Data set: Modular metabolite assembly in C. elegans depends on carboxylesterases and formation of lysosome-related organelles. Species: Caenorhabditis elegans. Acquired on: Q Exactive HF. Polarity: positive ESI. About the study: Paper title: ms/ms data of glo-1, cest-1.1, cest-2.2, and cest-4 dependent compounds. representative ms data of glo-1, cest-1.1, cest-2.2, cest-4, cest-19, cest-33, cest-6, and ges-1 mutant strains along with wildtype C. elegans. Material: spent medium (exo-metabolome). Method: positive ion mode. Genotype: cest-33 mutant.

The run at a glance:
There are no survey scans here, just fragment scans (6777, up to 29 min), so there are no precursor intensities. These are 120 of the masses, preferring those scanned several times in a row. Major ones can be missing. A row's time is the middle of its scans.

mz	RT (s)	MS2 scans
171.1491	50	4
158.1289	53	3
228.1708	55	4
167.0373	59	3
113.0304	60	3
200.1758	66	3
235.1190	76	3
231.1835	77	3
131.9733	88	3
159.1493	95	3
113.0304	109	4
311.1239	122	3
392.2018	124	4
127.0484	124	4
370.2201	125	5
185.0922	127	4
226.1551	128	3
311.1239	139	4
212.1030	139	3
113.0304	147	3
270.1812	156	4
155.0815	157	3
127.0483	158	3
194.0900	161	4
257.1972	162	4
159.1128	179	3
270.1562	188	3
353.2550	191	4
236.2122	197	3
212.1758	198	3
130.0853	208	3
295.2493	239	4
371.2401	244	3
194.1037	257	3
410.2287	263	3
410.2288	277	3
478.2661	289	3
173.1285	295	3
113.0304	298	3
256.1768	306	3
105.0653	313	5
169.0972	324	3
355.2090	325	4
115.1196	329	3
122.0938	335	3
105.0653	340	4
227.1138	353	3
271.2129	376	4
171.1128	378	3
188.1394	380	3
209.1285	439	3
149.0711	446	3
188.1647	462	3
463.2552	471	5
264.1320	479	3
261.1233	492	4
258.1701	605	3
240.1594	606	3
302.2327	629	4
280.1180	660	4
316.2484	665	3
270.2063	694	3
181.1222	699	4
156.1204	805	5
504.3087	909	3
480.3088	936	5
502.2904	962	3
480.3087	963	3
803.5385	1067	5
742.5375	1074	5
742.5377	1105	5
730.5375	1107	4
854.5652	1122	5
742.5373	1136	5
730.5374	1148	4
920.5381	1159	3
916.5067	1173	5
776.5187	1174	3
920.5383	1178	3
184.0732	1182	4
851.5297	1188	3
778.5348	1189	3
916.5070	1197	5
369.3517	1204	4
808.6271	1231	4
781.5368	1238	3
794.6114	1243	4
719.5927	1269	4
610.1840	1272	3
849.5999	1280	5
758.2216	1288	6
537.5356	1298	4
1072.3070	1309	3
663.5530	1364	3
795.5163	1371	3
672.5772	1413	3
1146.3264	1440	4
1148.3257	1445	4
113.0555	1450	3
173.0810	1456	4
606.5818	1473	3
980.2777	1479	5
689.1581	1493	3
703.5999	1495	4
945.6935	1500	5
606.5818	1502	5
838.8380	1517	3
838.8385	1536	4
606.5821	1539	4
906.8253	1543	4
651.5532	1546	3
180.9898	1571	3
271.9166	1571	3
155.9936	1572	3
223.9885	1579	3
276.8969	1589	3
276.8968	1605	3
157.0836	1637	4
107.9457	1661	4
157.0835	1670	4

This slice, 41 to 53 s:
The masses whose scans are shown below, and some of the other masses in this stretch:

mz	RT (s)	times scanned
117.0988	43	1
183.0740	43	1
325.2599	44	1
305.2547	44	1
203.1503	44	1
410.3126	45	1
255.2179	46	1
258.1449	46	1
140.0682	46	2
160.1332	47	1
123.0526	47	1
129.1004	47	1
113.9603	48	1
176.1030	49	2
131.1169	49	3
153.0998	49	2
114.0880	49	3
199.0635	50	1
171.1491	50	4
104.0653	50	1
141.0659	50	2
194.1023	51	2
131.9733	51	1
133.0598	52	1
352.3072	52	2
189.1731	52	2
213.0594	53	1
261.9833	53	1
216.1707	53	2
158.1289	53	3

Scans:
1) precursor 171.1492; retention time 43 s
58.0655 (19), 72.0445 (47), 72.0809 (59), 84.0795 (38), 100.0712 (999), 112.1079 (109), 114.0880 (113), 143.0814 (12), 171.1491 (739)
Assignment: Ion formula probably C9H19N2O+. A better scan would help confirm this. Much of the strong signal is not assigned to this ion.

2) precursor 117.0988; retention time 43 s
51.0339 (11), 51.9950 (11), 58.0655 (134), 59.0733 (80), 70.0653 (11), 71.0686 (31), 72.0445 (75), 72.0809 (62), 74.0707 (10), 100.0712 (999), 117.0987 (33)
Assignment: Neutral losses: NH3 to 100.0712.

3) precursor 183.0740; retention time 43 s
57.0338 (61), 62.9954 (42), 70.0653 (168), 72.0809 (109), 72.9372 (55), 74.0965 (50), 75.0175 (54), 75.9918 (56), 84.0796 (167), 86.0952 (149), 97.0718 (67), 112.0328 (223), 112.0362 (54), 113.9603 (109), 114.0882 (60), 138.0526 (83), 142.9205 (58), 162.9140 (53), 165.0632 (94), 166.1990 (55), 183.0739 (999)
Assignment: Ion formula probably C6H12N2NaO3+.
Peak assignments: 57.0338 C3H5O+ (loss of C3H7N2NaO2); 70.0653 C4H8N+ (loss of C2H4NNaO3); 72.0809 C4H10N+ (loss of C2H2NNaO3); 74.0965 C4H12N+ (loss of C2NNaO3); 84.0796 C5H10N+ (loss of CH2NNaO3); 86.0952 C5H12N+ (loss of CNNaO3); 112.0362 C3H7NNaO2+ (loss of C3H5NO); 138.0526 C5H9NNaO2+ (loss of CH3NO); 165.0632 C6H10N2NaO2+ (loss of H2O); 183.0739 C6H12N2NaO3+ (precursor)

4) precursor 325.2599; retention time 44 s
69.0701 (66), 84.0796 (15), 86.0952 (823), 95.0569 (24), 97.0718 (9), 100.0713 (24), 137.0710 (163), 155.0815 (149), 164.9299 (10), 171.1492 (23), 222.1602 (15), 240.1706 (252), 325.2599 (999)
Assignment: Ion formula probably C17H33N4O2+.
Peak assignments: 69.0701 C5H9+; 86.0952 C5H12N+; 137.0710 C7H9N2O+ (loss of C10H24N2O); 155.0815 C7H11N2O2+ (loss of C10H22N2); 240.1706 C12H22N3O2+ (loss of C5H11N); 325.2599 C17H33N4O2+ (precursor)

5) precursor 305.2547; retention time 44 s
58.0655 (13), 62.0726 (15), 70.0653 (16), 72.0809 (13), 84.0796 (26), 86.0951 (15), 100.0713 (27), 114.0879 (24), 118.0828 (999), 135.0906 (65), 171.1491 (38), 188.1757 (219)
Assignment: Ion formula C14H33N4O3+; adduct and structure open. This ion alone may not settle the call. Much of the strong signal is not assigned to this ion.

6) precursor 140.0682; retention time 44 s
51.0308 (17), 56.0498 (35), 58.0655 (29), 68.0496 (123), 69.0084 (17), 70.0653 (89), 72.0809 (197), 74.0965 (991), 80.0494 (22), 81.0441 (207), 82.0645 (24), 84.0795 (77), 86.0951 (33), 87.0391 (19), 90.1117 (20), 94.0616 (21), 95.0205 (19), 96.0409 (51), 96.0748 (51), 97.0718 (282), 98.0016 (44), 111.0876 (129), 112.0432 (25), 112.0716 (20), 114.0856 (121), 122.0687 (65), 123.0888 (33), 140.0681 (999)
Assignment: Fragments with one fitting formula: 81.0441 C4H5N2+, 72.0809 C4H10N+, 70.0653 C4H8N+, 68.0496 C4H6N+.

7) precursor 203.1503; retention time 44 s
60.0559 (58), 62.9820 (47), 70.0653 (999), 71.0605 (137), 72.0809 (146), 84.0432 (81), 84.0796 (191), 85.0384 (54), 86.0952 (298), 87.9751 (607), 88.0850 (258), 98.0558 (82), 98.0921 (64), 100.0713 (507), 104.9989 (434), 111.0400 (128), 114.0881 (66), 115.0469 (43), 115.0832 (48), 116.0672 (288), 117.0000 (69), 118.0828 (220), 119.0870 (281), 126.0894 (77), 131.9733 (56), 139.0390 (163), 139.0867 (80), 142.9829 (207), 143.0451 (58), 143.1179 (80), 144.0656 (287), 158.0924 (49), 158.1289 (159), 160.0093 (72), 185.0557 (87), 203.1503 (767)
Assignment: Likely formula C8H18N4O2 ([M+H]+, ion C8H19N4O2+).

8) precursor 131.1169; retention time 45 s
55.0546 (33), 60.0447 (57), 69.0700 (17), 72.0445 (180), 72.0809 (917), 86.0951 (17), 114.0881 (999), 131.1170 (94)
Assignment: Fragments with one fitting formula: 72.0809 C4H10N+, 72.0445 C3H6NO+.

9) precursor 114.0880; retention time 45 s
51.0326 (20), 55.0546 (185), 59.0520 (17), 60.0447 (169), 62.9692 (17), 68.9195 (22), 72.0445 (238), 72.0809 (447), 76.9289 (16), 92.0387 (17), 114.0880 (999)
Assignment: Unknown.

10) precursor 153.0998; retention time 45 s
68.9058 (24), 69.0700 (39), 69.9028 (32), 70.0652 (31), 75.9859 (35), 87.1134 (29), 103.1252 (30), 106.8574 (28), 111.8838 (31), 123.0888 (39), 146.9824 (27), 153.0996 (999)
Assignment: Ion formula probably C6H14N2NaO+. This ion alone may not settle the call.

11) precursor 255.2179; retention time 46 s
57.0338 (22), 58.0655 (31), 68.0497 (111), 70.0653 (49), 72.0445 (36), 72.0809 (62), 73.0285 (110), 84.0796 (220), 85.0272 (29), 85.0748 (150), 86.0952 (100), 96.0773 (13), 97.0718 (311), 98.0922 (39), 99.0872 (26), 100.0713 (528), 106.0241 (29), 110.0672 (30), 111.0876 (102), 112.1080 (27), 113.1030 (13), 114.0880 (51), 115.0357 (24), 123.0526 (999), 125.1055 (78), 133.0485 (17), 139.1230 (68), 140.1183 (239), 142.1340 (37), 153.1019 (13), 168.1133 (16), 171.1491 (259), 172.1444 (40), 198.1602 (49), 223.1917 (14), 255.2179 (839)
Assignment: Fragments with one fitting formula: 72.0809 C4H10N+, 68.0497 C4H6N+.

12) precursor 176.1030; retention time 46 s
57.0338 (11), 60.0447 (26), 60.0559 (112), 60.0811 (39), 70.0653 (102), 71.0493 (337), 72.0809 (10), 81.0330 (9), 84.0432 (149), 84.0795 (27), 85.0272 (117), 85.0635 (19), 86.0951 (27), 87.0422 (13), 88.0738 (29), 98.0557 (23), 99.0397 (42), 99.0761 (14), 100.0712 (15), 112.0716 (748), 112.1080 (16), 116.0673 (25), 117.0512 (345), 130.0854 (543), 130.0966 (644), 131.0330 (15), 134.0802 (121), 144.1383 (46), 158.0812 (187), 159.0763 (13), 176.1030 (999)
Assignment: Ion formula probably C6H14N3O3+.

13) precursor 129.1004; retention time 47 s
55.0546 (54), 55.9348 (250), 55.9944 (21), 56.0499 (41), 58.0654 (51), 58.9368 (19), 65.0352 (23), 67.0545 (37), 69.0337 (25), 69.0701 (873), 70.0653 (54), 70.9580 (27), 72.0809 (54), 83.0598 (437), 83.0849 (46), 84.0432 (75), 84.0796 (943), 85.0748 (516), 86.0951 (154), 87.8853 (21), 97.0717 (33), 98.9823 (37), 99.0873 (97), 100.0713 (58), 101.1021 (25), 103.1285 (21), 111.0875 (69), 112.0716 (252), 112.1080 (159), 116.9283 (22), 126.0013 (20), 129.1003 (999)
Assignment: Neutral losses: HNCO to 86.0951, CH3NO to 84.0796. Fragments with one fitting formula: 83.0598 C4H7N2+, 72.0809 C4H10N+.

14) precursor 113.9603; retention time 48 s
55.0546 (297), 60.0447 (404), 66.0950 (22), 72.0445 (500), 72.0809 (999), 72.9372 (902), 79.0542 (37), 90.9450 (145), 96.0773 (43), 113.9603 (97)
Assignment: Reads as inorganic or metal-containing ion. A better scan would help confirm this.

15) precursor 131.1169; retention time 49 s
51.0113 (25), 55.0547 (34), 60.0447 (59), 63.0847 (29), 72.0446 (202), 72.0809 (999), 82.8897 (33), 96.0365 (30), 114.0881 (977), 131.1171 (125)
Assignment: Fragments with one fitting formula: 72.0809 C4H10N+, 72.0446 C3H6NO+.

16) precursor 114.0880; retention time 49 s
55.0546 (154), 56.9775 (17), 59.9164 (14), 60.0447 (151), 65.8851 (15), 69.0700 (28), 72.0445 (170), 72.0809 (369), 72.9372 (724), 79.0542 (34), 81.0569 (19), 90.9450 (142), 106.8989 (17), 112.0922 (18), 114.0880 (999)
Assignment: No confident match or formula.

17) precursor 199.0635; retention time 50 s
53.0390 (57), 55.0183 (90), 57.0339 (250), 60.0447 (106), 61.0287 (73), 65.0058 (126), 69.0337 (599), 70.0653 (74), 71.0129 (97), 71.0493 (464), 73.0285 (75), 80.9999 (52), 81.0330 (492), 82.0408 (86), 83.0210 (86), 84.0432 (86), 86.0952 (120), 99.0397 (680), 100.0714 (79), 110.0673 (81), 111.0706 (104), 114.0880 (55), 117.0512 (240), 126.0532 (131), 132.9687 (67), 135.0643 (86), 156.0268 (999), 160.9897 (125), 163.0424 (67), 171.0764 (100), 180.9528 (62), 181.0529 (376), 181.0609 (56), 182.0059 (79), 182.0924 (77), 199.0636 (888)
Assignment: Neutral losses: H2O to 181.0529. Fragments with one fitting formula: 81.0330 C5H5O+, 71.0493 C4H7O+, 70.0653 C4H8N+, 69.0337 C4H5O+.

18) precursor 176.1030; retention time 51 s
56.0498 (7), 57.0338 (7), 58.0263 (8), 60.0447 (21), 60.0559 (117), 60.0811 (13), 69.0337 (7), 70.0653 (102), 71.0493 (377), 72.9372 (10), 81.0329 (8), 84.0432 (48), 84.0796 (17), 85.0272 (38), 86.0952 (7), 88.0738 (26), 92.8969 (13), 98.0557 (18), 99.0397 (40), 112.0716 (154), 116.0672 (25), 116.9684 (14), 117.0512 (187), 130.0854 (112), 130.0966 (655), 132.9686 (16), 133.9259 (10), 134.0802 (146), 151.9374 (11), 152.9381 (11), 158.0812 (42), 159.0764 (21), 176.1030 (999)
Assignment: Tentatively 5-Guanidino-2-hydroxypentanoic acid, N=C(N)NCCCC(O)C(=O)O (C6H13N3O3, [M+H]+).
Peak assignments: 70.0653 C4H8N+ (loss of C2H6N2O3); 71.0493 C4H7O+ (loss of C2H7N3O2); 84.0432 C4H6NO+ (loss of C2H8N2O2); 130.0966 C5H12N3O+ (loss of CH2O2); 134.0802 C5H12NO3+ (loss of CH2N2); 176.1030 C6H14N3O3+ (precursor)
Candidates for C6H13N3O3 [M+H]+, with the chance of each: 5-Guanidino-2-hydroxypentanoic acid, N=C(N)NCCCC(O)C(=O)O: 0.59; something else: 0.41

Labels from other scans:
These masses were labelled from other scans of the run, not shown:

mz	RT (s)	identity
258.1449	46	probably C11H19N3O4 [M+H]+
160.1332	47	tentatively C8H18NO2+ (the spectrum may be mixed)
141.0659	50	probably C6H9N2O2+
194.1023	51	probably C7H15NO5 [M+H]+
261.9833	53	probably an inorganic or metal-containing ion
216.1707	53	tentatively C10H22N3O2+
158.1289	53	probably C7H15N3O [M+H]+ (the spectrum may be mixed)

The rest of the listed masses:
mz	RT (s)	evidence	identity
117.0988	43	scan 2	no label
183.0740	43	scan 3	tentatively C6H12N2NaO3+
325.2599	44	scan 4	tentatively C17H33N4O2+
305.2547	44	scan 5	probably C14H33N4O3+ (the spectrum may be mixed)
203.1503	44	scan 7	probably C8H18N4O2 [M+H]+
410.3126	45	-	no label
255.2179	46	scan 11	no label
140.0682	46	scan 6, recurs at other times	no label (perhaps background, or a peak's tail)
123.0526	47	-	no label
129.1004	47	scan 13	no label
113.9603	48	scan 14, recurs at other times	probably an inorganic or metal-containing ion (perhaps background, or a peak's tail)
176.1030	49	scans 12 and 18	tentatively 5-Guanidino-2-hydroxypentanoic acid, C6H13N3O3 [M+H]+
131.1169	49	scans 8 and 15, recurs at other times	no label (perhaps background, or a peak's tail)
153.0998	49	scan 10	tentatively C6H14N2NaO+
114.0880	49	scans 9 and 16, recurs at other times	no label (perhaps background, or a peak's tail)
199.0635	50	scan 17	no label
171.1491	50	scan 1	tentatively C9H19N2O+ (the spectrum may be mixed)
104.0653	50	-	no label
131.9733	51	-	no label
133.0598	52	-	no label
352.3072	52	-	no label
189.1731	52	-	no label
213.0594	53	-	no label